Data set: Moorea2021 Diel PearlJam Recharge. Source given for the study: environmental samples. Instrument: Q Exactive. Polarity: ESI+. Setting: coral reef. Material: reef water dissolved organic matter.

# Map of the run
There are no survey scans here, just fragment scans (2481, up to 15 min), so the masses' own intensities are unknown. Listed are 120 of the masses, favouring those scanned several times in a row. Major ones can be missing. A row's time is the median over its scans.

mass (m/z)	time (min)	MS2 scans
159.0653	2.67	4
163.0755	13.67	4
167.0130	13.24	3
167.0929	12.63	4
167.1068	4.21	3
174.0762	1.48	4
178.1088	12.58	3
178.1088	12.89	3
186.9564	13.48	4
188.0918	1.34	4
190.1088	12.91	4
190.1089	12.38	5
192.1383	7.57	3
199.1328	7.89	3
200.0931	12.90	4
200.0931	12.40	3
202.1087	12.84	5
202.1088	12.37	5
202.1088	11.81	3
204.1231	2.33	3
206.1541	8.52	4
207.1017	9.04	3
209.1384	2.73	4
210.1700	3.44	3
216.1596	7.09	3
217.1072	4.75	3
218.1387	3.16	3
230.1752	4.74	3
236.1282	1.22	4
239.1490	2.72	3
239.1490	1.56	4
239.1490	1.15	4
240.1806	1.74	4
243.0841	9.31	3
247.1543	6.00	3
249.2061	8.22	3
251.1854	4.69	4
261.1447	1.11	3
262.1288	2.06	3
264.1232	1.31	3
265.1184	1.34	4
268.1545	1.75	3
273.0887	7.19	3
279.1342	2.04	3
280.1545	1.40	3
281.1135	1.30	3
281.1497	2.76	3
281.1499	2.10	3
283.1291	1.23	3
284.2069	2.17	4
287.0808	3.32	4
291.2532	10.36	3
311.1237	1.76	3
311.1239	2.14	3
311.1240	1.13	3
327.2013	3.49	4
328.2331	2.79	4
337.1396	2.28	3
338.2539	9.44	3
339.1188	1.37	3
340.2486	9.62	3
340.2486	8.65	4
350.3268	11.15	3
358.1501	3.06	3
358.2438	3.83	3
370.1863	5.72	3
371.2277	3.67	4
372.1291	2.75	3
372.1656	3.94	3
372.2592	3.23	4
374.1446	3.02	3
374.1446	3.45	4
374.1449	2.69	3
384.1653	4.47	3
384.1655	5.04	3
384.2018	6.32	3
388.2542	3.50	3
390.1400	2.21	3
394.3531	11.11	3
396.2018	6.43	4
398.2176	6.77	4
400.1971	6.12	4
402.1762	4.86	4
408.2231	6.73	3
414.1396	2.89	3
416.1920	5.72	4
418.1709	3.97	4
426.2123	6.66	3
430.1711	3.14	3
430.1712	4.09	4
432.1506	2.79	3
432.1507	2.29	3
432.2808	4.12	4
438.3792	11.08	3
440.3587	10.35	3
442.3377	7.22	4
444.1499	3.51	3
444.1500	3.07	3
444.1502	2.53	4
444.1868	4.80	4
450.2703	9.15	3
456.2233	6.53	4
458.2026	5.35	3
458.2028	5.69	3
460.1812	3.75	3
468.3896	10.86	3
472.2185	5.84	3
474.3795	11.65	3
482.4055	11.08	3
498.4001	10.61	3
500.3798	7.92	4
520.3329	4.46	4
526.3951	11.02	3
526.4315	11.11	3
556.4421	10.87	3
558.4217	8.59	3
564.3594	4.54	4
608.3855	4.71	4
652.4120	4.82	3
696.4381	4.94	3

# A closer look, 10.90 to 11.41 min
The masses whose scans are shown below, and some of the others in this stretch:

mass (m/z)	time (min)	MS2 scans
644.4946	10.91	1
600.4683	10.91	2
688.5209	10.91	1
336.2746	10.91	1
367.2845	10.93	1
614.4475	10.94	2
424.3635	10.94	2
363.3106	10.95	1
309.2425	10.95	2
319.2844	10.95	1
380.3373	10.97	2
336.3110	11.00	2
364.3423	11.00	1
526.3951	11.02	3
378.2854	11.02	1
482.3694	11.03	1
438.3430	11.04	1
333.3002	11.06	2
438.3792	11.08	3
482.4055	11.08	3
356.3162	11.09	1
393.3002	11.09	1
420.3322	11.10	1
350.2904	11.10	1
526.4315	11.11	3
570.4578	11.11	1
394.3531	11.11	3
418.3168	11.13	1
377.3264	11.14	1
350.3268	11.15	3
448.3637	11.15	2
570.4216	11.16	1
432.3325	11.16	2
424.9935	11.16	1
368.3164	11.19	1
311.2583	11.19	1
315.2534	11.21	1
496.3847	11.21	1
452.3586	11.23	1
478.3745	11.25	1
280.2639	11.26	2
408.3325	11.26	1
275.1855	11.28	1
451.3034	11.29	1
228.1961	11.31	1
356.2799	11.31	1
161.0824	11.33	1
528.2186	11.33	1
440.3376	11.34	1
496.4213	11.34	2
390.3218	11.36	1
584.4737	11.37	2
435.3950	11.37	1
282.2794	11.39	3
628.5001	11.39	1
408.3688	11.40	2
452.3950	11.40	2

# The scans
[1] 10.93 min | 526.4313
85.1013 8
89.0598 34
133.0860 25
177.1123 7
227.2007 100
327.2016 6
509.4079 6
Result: Ion C27H60NO8+, likely [M+NH4]+ of C27H56O8; structure open. Estimated probability 0.94. Likely class: Organooxygen compounds.
Chance of each structure for C27H56O8 [M+NH4]+: CCCCCCCCCCCCCOCCOCCOCCOCCOCCOCCOCCO, p=0.45 | CC(C)CCCCCCCCCCOCCOCCOCCOCCOCCOCCOCCO, p=0.06 | other, p=0.49
Peak formulas, by exact mass: 85.1013 C6H13+ | 227.2007 C14H27O2+ | 327.2016 C14H31O8+

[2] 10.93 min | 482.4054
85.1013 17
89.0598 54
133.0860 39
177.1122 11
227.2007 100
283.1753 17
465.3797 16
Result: Ion C25H56NO7+, likely [M+NH4]+ of C25H52O7; structure open. Estimated probability 0.94. Likely class: Organooxygen compounds.
Peak formulas, by exact mass: 85.1013 C6H13+ | 227.2007 C14H27O2+ | 283.1753 C12H27O7+ | 465.3797 C25H53O7+ (NH3 lost)

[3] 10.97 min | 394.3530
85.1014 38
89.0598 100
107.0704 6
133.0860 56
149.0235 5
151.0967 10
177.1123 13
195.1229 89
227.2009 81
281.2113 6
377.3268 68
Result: Ion C21H48NO5+, likely [M+NH4]+ of C21H44O5; structure open. Estimated probability 0.90. Likely class: Organooxygen compounds.
Chance of each structure for C21H44O5 [M+NH4]+: 2-[2-[2-(2-tridecoxyethoxy)ethoxy]ethoxy]ethanol, CCCCCCCCCCCCCOCCOCCOCCOCCO, p=0.13 | 2-[2-[2-(2-tridecan-7-yloxyethoxy)ethoxy]ethoxy]ethanol, CCCCCCC(CCCCCC)OCCOCCOCCOCCO, p=0.06 | CCCCCCCCCCCC(C)OCCOCCOCCOCCO (in silico), p=0.04 | other, p=0.77
Peak formulas, by exact mass: 85.1014 C6H13+ | 107.0704 C4H11O3+ | 151.0967 C6H15O4+ | 195.1229 C8H19O5+ | 377.3268 C21H45O5+ (NH3 lost)

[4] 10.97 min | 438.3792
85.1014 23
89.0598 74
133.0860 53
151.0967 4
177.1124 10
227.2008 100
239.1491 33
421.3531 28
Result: Ion C23H52NO6+, likely [M+NH4]+ of C23H48O6; structure open. Estimated probability 0.94. Likely class: Organooxygen compounds.
Chance of each structure for C23H48O6 [M+NH4]+: 2-[2-[2-[2-(2-tridecoxyethoxy)ethoxy]ethoxy]ethoxy]ethanol, CCCCCCCCCCCCCOCCOCCOCCOCCOCCO, p=0.45 | other, p=0.55
Peak formulas, by exact mass: 85.1014 C6H13+ | 151.0967 C6H15O4+ | 227.2008 C14H27O2+ | 239.1491 C10H23O6+ | 421.3531 C23H49O6+ (NH3 lost)

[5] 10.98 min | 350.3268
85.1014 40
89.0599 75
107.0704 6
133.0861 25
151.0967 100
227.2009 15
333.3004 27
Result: Tentatively 2-[2-(2-tridecoxyethoxy)ethoxy]ethanol, CCCCCCCCCCCCCOCCOCCOCCO or a related isomer (C19H40O4, [M+NH4]+). Estimated probability 0.57. Likely class: Organooxygen compounds.
Peak formulas, by exact mass: 85.1014 C6H13+ | 107.0704 C4H11O3+ | 151.0967 C6H15O4+ | 333.3004 C19H41O4+ (NH3 lost)

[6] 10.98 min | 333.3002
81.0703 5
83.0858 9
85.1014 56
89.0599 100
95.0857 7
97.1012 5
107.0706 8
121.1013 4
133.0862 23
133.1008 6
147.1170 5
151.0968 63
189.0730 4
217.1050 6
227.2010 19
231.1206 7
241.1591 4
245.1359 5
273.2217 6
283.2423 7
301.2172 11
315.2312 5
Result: Elutes with scan 5, and the two masses fit one molecule, C19H40O4, as [M+NH4]+ there and [M+H]+ here. Tentatively 2-[2-(2-tridecoxyethoxy)ethoxy]ethanol, CCCCCCCCCCCCCOCCOCCOCCO or a related isomer (C19H40O4, [M+H]+). Estimated probability 0.51. Likely class: Organooxygen compounds.
Chance of each structure for C19H40O4 [M+H]+: 2-[2-(2-tridecoxyethoxy)ethoxy]ethanol, CCCCCCCCCCCCCOCCOCCOCCO, p=0.18 | other, p=0.82
Peak formulas, by exact mass: 81.0703 C6H9+ | 83.0858 C6H11+ | 85.1014 C6H13+ | 95.0857 C7H11+ | 97.1012 C7H13+ | 107.0706 C4H11O3+ | 121.1013 C9H13+ | 133.1008 C10H13+ | 147.1170 C11H15+ | 151.0968 C6H15O4+

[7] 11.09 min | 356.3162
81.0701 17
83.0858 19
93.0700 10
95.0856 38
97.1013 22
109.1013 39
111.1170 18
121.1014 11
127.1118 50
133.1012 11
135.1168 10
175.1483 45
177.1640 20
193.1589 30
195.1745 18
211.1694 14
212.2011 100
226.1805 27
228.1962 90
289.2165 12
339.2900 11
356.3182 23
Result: Ion formula C21H42NO3+; adduct and structure open. Estimated probability 0.94.
Peak formulas, by exact mass: 81.0701 C6H9+ | 83.0858 C6H11+ | 93.0700 C7H9+ | 95.0856 C7H11+ | 97.1013 C7H13+ | 109.1013 C8H13+ | 111.1170 C8H15+ | 121.1014 C9H13+ | 127.1118 C8H15O+ | 133.1012 C10H13+ | 135.1168 C10H15+ | 175.1483 C13H19+ | 177.1640 C13H21+ | 193.1589 C13H21O+ | 195.1745 C13H23O+ | 211.1694 C13H23O2+ | 212.2011 C13H26NO+ | 226.1805 C13H24NO2+ | 228.1962 C13H26NO2+ | 339.2900 C21H39O3+ (NH3 lost) | 356.3182 C21H42NO3+ precursor

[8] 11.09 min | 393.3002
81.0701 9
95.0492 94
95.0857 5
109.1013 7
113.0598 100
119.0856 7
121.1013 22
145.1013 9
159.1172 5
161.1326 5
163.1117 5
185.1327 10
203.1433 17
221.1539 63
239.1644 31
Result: Ion formula C24H41O4+; adduct and structure open. Estimated probability 0.95.
Peak formulas, by exact mass: 81.0701 C6H9+ | 95.0492 C6H7O+ | 95.0857 C7H11+ | 109.1013 C8H13+ | 113.0598 C6H9O2+ | 119.0856 C9H11+ | 121.1013 C9H13+ | 145.1013 C11H13+ | 159.1172 C12H15+ | 161.1326 C12H17+ | 163.1117 C11H15O+ | 185.1327 C14H17+ | 203.1433 C14H19O+ | 221.1539 C14H21O2+ | 239.1644 C14H23O3+

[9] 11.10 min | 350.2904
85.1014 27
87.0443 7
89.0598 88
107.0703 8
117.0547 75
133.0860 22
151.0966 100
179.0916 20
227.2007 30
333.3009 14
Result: Ion C18H40NO5+, likely [M+NH4]+ of C18H36O5; structure open. Estimated probability 0.96. Likely class: Carboxylic acids and derivatives.
Chance of each structure for C18H36O5 [M+NH4]+: CCCCCCCCCCCOCCOCCOCC(=O)OC (in silico), p=0.08 | CCCCCCCCCCCOCCOCCOCCOC=O (in silico), p=0.04 | other, p=0.88
Peak formulas, by exact mass: 85.1014 C6H13+ | 87.0443 C4H7O2+ | 107.0703 C4H11O3+ | 117.0547 C5H9O3+ | 151.0966 C6H15O4+ | 179.0916 C7H15O5+

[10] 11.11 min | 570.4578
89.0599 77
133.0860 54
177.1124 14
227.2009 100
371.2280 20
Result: Ion C29H64NO9+, likely [M+NH4]+ of C29H60O9; structure open. Estimated probability 0.89. Likely class: Organooxygen compounds.
Peak formulas, by exact mass: 89.0599 C4H9O2+ | 133.0860 C6H13O3+ | 177.1124 C8H17O4+ | 227.2009 C14H27O2+ | 371.2280 C16H35O9+

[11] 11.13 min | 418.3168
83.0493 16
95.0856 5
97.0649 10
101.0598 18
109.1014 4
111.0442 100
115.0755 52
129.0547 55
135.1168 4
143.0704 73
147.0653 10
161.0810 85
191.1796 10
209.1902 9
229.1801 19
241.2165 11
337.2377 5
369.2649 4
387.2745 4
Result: Ion C22H44NO6+, likely [M+NH4]+ of C22H40O6; structure open. Estimated probability 1.00. Likely class: Fatty Acyls.
Peak formulas, by exact mass: 83.0493 C5H7O+ | 95.0856 C7H11+ | 97.0649 C6H9O+ | 101.0598 C5H9O2+ | 109.1014 C8H13+ | 111.0442 C6H7O2+ | 115.0755 C6H11O2+ | 129.0547 C6H9O3+ | 135.1168 C10H15+ | 143.0704 C7H11O3+ | 147.0653 C6H11O4+ | 161.0810 C7H13O4+ | 191.1796 C14H23+ | 209.1902 C14H25O+ | 229.1801 C13H25O3+ | 241.2165 C15H29O2+ | 337.2377 C20H33O4+ | 369.2649 C21H37O5+ | 387.2745 C21H39O6+ (CH5N lost)

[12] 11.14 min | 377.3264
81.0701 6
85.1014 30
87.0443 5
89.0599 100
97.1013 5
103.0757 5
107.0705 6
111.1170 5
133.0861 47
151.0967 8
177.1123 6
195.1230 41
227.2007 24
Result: Appears at about the same time as scan 3, and together they fit one molecule, C21H44O5, as [M+NH4]+ there and [M+H]+ here. Tentatively 2-[2-[2-(2-tridecoxyethoxy)ethoxy]ethoxy]ethanol, CCCCCCCCCCCCCOCCOCCOCCOCCO or a related isomer (C21H44O5, [M+H]+). Estimated probability 0.60. Likely class: Organooxygen compounds.
Peak formulas, by exact mass: 81.0701 C6H9+ | 85.1014 C6H13+ | 87.0443 C4H7O2+ | 97.1013 C7H13+ | 103.0757 C5H11O2+ | 107.0705 C4H11O3+ | 111.1170 C8H15+ | 151.0967 C6H15O4+ | 195.1230 C8H19O5+

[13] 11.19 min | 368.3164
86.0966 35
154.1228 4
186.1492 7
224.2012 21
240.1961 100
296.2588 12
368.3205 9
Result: Ion formula C22H42NO3+; adduct and structure open. Estimated probability 0.99.
Peak formulas, by exact mass: 86.0966 C5H12N+ | 154.1228 C9H16NO+ | 186.1492 C10H20NO2+ | 224.2012 C14H26NO+ | 240.1961 C14H26NO2+ | 296.2588 C18H34NO2+ (C4H8O lost) | 368.3205 C22H42NO3+ precursor

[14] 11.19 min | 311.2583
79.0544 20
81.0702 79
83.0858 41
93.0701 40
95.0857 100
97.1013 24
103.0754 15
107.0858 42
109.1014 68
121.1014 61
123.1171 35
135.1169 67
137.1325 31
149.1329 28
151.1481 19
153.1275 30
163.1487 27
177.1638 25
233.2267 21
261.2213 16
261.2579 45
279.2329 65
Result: Ion formula C19H35O3+; adduct and structure open. Estimated probability 1.00.
Peak formulas, by exact mass: 79.0544 C6H7+ | 81.0702 C6H9+ | 83.0858 C6H11+ | 93.0701 C7H9+ | 95.0857 C7H11+ | 97.1013 C7H13+ | 103.0754 C5H11O2+ | 107.0858 C8H11+ | 109.1014 C8H13+ | 121.1014 C9H13+ | 123.1171 C9H15+ | 135.1169 C10H15+ | 137.1325 C10H17+ | 149.1329 C11H17+ | 151.1481 C11H19+ | 153.1275 C10H17O+ | 163.1487 C12H19+ | 177.1638 C13H21+ | 233.2267 C17H29+ (C2H6O3 lost) | 261.2213 C18H29O+ | 279.2329 C18H31O2+ (CH4O lost)

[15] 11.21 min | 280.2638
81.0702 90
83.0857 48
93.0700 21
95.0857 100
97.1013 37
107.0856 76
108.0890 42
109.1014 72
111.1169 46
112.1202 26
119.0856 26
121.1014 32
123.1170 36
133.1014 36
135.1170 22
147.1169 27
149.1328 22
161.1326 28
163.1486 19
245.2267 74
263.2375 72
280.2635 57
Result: Ion formula C18H34NO+; adduct and structure open. Estimated probability 0.99.
Peak formulas, by exact mass: 81.0702 C6H9+ | 83.0857 C6H11+ | 93.0700 C7H9+ | 95.0857 C7H11+ | 97.1013 C7H13+ | 107.0856 C8H11+ | 109.1014 C8H13+ | 111.1169 C8H15+ | 119.0856 C9H11+ | 121.1014 C9H13+ | 123.1170 C9H15+ | 133.1014 C10H13+ | 135.1170 C10H15+ | 147.1169 C11H15+ | 149.1328 C11H17+ | 163.1486 C12H19+ | 245.2267 C18H29+ (H2O + NH3 lost) | 263.2375 C18H31O+ (NH3 lost) | 280.2635 C18H34NO+ precursor

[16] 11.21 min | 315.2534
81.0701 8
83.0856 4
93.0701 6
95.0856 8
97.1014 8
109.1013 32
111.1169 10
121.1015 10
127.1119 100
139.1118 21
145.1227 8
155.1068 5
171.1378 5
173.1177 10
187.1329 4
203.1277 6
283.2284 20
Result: Ion C18H35O4+, likely [M+H]+ of C18H34O4; structure open. Estimated probability 0.97.
Peak formulas, by exact mass: 81.0701 C6H9+ | 83.0856 C6H11+ | 93.0701 C7H9+ | 95.0856 C7H11+ | 97.1014 C7H13+ | 109.1013 C8H13+ | 111.1169 C8H15+ | 121.1015 C9H13+ | 127.1119 C8H15O+ | 139.1118 C9H15O+ | 145.1227 C8H17O2+ | 155.1068 C9H15O2+ | 171.1378 C10H19O2+ | 173.1177 C9H17O3+ | 187.1329 C10H19O3+ | 203.1277 C10H19O4+

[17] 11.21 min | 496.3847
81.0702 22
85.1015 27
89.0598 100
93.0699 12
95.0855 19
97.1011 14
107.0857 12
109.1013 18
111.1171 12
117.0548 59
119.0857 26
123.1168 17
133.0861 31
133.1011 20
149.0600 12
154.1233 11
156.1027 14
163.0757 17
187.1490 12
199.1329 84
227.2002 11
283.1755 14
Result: Tentatively CCCCCCCCCCCCOCCOCCOCCOCCOCCOCC(=O)OC or a related isomer (C25H50O8, [M+NH4]+). Estimated probability 0.69. Likely class: Carboxylic acids and derivatives. This scan alone may not settle the call.
Peak formulas, by exact mass: 81.0702 C6H9+ | 85.1015 C6H13+ | 89.0598 C4H9O2+ | 93.0699 C7H9+ | 95.0855 C7H11+ | 97.1011 C7H13+ | 107.0857 C8H11+ | 109.1013 C8H13+ | 111.1171 C8H15+ | 117.0548 C5H9O3+ | 119.0857 C9H11+ | 123.1168 C9H15+ | 133.0861 C6H13O3+ | 133.1011 C10H13+ | 149.0600 C9H9O2+ | 154.1233 C9H16NO+ | 156.1027 C8H14NO2+ | 163.0757 C10H11O2+ | 187.1490 C14H19+ | 199.1329 C11H19O3+ | 227.2002 C14H27O2+ | 283.1755 C12H27O7+

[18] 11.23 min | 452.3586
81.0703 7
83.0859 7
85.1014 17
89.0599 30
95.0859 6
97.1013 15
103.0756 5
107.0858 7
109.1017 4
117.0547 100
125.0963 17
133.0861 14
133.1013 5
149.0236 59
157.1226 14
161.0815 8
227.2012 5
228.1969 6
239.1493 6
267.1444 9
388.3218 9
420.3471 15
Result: Ion C23H50NO7+, likely [M+NH4]+ of C23H46O7; structure open. Estimated probability 0.96. Likely class: Carboxylic acids and derivatives.
Peak formulas, by exact mass: 81.0703 C6H9+ | 83.0859 C6H11+ | 85.1014 C6H13+ | 89.0599 C4H9O2+ | 95.0859 C7H11+ | 97.1013 C7H13+ | 103.0756 C5H11O2+ | 107.0858 C8H11+ | 109.1017 C8H13+ | 117.0547 C5H9O3+ | 125.0963 C8H13O+ | 133.0861 C6H13O3+ | 133.1013 C10H13+ | 157.1226 C9H17O2+ | 161.0815 C7H13O4+ | 227.2012 C14H27O2+ | 228.1969 C13H26NO2+ | 239.1493 C10H23O6+ | 267.1444 C11H23O7+

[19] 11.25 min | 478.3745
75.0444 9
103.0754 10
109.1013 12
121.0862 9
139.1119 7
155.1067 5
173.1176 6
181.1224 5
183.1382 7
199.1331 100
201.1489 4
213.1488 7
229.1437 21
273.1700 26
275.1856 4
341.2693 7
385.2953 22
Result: Ion C25H52NO7+, likely [M+NH4]+ of C25H48O7; structure open. Estimated probability 0.93.
Peak formulas, by exact mass: 75.0444 C3H7O2+ | 103.0754 C5H11O2+ | 109.1013 C8H13+ | 121.0862 C5H13O3+ | 139.1119 C9H15O+ | 155.1067 C9H15O2+ | 173.1176 C9H17O3+ | 181.1224 C11H17O2+ | 183.1382 C11H19O2+ | 199.1331 C11H19O3+ | 201.1489 C11H21O3+ | 213.1488 C12H21O3+ | 229.1437 C12H21O4+ | 275.1856 C14H27O5+ | 385.2953 C22H41O5+

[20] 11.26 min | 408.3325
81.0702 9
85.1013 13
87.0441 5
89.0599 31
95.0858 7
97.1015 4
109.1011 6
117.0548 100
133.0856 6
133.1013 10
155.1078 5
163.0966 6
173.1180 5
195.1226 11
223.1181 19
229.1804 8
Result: Ion C21H46NO6+, likely [M+NH4]+ of C21H42O6; structure open. Estimated probability 0.96. Likely class: Carboxylic acids and derivatives.
Chance of each structure for C21H42O6 [M+NH4]+: methyl 2-[2-[2-(2-dodecoxyethoxy)ethoxy]ethoxy]acetate, CCCCCCCCCCCCOCCOCCOCCOCC(=O)OC, p=0.46 | 2-[2-[2-(2-dodecoxyethoxy)ethoxy]ethoxy]ethyl formate, CCCCCCCCCCCCOCCOCCOCCOCCOC=O, p=0.05 | other, p=0.49
Peak formulas, by exact mass: 81.0702 C6H9+ | 85.1013 C6H13+ | 87.0441 C4H7O2+ | 95.0858 C7H11+ | 97.1015 C7H13+ | 109.1011 C8H13+ | 117.0548 C5H9O3+ | 133.1013 C10H13+ | 155.1078 C9H15O2+ | 163.0966 C7H15O4+ | 173.1180 C9H17O3+ | 195.1226 C8H19O5+ | 223.1181 C9H19O6+

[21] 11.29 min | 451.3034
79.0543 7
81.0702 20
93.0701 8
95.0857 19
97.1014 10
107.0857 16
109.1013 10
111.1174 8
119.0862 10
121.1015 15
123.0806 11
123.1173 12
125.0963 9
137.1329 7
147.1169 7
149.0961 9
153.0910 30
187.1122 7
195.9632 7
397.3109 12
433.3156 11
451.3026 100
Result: Best ion formula, uncertain: C24H44NaO6+. This ion alone may not settle the call. Estimated probability 0.85.
Peak formulas, by exact mass: 79.0543 C6H7+ | 81.0702 C6H9+ | 93.0701 C7H9+ | 95.0857 C7H11+ | 97.1014 C7H13+ | 107.0857 C8H11+ | 109.1013 C8H13+ | 111.1174 C8H15+ | 119.0862 C9H11+ | 121.1015 C9H13+ | 123.0806 C8H11O+ | 123.1173 C9H15+ | 125.0963 C8H13O+ | 137.1329 C10H17+ | 147.1169 C11H15+ | 149.0961 C10H13O+ | 153.0910 C9H13O2+ | 187.1122 C13H15O+ | 451.3026 C24H44NaO6+ precursor

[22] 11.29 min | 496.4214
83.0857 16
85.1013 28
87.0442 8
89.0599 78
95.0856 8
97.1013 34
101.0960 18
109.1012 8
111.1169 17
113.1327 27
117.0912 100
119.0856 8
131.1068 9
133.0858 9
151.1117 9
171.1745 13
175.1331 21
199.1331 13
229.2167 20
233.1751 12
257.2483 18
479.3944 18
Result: Ion C26H58NO7+, likely [M+NH4]+ of C26H54O7; structure open. Estimated probability 0.93. Likely class: Organooxygen compounds.
Chance of each structure for C26H54O7 [M+NH4]+: CCCCCCCCOCC(C)OCC(C)OCC(C)OCC(C)OCC(C)OCC(C)O (in silico), p=0.14 | CCCCCCCCOC(C)COC(C)COC(C)COC(C)COC(C)COC(C)CO, p=0.07 | other, p=0.79
Peak formulas, by exact mass: 83.0857 C6H11+ | 85.1013 C6H13+ | 87.0442 C4H7O2+ | 95.0856 C7H11+ | 97.1013 C7H13+ | 101.0960 C6H13O+ | 109.1012 C8H13+ | 111.1169 C8H15+ | 113.1327 C8H17+ | 117.0912 C6H13O2+ | 119.0856 C9H11+ | 131.1068 C7H15O2+ | 151.1117 C10H15O+ | 171.1745 C11H23O+ | 175.1331 C9H19O3+ | 199.1331 C11H19O3+ | 229.2167 C14H29O2+ | 233.1751 C12H25O4+ | 257.2483 C16H33O2+ | 479.3944 C26H55O7+ (NH3 lost)

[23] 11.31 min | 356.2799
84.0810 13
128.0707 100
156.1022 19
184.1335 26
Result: Ion C20H38NO4+, likely [M+H]+ of C20H37NO4; structure open. Estimated probability 0.86.
Peak formulas, by exact mass: 84.0810 C5H10N+ | 128.0707 C6H10NO2+ | 156.1022 C8H14NO2+ | 184.1335 C10H18NO2+

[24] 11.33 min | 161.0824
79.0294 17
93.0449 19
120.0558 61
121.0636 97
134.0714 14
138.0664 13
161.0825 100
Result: Ion formula C8H9N4+; adduct and structure open. Estimated probability 1.00.
Peak formulas, by exact mass: 79.0294 C4H3N2+ (C4H6N2 lost) | 93.0449 C5H5N2+ (C3H4N2 lost) | 120.0558 C6H6N3+ (C2H3N lost) | 121.0636 C6H7N3+• | 134.0714 C7H8N3+ (HCN lost) | 161.0825 C8H9N4+ precursor

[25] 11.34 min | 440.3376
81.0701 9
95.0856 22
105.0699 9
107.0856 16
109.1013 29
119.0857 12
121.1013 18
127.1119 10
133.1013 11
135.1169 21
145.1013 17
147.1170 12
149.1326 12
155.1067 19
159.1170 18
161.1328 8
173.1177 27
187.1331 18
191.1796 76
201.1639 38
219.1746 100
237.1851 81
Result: Best ion formula, uncertain: C25H46NO5+. Estimated probability 0.81.
Peak formulas, by exact mass: 81.0701 C6H9+ | 95.0856 C7H11+ | 105.0699 C8H9+ | 107.0856 C8H11+ | 109.1013 C8H13+ | 119.0857 C9H11+ | 121.1013 C9H13+ | 127.1119 C8H15O+ | 133.1013 C10H13+ | 135.1169 C10H15+ | 145.1013 C11H13+ | 147.1170 C11H15+ | 149.1326 C11H17+ | 155.1067 C9H15O2+ | 159.1170 C12H15+ | 161.1328 C12H17+ | 173.1177 C9H17O3+ | 187.1331 C10H19O3+ | 191.1796 C14H23+ | 201.1639 C15H21+ | 219.1746 C15H23O+ | 237.1851 C15H25O2+

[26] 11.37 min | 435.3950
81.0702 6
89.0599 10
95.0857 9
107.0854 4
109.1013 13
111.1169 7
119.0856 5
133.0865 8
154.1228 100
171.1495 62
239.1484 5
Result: Best ion formula, uncertain: C27H51N2O2+. Estimated probability 0.84.
Peak formulas, by exact mass: 81.0702 C6H9+ | 95.0857 C7H11+ | 107.0854 C8H11+ | 109.1013 C8H13+ | 111.1169 C8H15+ | 119.0856 C9H11+ | 154.1228 C9H16NO+ | 171.1495 C9H19N2O+

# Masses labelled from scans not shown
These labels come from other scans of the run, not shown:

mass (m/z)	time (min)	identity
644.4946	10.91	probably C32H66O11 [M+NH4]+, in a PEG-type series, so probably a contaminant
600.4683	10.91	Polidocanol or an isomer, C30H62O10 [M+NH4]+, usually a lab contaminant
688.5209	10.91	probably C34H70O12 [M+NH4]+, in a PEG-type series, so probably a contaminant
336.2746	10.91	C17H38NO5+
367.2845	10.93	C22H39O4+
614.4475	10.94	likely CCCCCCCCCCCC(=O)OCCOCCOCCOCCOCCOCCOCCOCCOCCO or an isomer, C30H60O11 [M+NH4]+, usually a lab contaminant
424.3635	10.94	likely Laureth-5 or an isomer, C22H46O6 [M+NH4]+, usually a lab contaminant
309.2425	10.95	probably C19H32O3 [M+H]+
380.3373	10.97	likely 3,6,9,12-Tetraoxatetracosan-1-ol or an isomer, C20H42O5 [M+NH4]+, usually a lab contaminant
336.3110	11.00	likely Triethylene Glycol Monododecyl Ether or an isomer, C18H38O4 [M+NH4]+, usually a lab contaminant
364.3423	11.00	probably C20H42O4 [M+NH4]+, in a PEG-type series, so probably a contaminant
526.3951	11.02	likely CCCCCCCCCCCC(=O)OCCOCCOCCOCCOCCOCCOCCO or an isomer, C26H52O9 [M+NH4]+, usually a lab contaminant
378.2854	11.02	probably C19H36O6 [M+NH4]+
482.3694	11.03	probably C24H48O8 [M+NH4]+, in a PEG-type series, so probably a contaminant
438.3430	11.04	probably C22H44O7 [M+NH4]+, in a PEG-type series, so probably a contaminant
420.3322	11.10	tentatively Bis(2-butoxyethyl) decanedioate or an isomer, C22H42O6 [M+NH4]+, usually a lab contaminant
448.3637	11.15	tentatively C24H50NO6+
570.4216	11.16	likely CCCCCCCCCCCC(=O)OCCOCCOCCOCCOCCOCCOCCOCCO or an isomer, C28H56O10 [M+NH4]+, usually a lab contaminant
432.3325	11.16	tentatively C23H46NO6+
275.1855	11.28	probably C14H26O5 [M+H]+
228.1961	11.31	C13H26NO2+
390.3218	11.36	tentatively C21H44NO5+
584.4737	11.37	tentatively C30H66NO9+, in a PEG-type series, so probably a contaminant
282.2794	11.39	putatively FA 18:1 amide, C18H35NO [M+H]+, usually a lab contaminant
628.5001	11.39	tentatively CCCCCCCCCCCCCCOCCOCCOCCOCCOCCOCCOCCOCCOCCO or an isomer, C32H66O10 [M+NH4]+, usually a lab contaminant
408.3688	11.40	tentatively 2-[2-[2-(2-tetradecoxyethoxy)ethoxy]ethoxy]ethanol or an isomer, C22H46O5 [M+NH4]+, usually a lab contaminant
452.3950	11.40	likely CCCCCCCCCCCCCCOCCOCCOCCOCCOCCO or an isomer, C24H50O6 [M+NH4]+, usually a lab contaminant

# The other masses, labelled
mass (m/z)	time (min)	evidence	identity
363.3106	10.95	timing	probably [M+H]+ of the molecule that gives 380.3373 (likely 3,6,9,12-Tetraoxatetracosan-1-ol or an isomer), usually a lab contaminant
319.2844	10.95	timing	probably [M+H]+ of the molecule that gives 336.3110 (likely Triethylene Glycol Monododecyl Ether or an isomer), usually a lab contaminant
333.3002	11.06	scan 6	tentatively 2-[2-(2-tridecoxyethoxy)ethoxy]ethanol or an isomer, C19H40O4 [M+H]+, usually a lab contaminant
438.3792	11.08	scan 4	probably C23H48O6 [M+NH4]+, in a PEG-type series, so probably a contaminant
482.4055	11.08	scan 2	probably C25H52O7 [M+NH4]+, in a PEG-type series, so probably a contaminant
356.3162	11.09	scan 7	C21H42NO3+
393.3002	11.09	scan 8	C24H41O4+
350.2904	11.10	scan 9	probably C18H36O5 [M+NH4]+, in a PEG-type series, so probably a contaminant
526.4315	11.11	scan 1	probably C27H56O8 [M+NH4]+, in a PEG-type series, so probably a contaminant
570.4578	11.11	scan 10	probably C29H60O9 [M+NH4]+, in a PEG-type series, so probably a contaminant
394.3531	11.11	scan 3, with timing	probably [M+NH4]+ of the molecule that gives 377.3264 (C21H44O5), usually a lab contaminant
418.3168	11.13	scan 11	probably C22H40O6 [M+NH4]+
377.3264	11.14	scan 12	tentatively 2-[2-[2-(2-tridecoxyethoxy)ethoxy]ethoxy]ethanol or an isomer, C21H44O5 [M+H]+, usually a lab contaminant
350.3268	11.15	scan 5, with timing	probably [M+NH4]+ of the molecule that gives 333.3002 (tentatively 2-[2-(2-tridecoxyethoxy)ethoxy]ethanol or an isomer), usually a lab contaminant
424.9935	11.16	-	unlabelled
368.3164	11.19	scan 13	C22H42NO3+
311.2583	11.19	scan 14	C19H35O3+
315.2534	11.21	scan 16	probably C18H34O4 [M+H]+
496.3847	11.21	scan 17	tentatively CCCCCCCCCCCCOCCOCCOCCOCCOCCOCC(=O)OC or an isomer, C25H50O8 [M+NH4]+, usually a lab contaminant
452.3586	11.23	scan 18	probably C23H46O7 [M+NH4]+
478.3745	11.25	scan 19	probably C25H48O7 [M+NH4]+
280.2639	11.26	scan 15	C18H34NO+
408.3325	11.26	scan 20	probably C21H42O6 [M+NH4]+
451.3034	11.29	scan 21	tentatively C24H44NaO6+
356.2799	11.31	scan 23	probably C20H37NO4 [M+H]+
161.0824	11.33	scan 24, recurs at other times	C8H9N4+ (perhaps background, or a peak's tail)
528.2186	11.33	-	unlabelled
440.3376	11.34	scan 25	tentatively C25H46NO5+
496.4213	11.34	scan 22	probably C26H54O7 [M+NH4]+, in a PEG-type series, so probably a contaminant
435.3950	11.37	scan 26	tentatively C27H51N2O2+

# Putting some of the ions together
- At 10.97 min, 2 masses probably come from one molecule, likely 3,6,9,12-Tetraoxatetracosan-1-ol or an isomer (C20H42O5), usually a lab contaminant: 380.3373 [M+NH4]+ and 363.3106 [M+H]+.
- At 11.00 min, 2 masses probably come from one molecule, likely Triethylene Glycol Monododecyl Ether or an isomer (C18H38O4), usually a lab contaminant: 336.3110 [M+NH4]+ and 319.2844 [M+H]+.
- At 11.06 min, 2 masses probably come from one molecule, tentatively 2-[2-(2-tridecoxyethoxy)ethoxy]ethanol or an isomer (C19H40O4), usually a lab contaminant: 333.3002 [M+H]+ and 350.3268 [M+NH4]+.
- At 11.14 min, 2 masses probably come from one molecule, tentatively 2-[2-[2-(2-tridecoxyethoxy)ethoxy]ethoxy]ethanol or an isomer (C21H44O5), usually a lab contaminant: 377.3264 [M+H]+ and 394.3531 [M+NH4]+.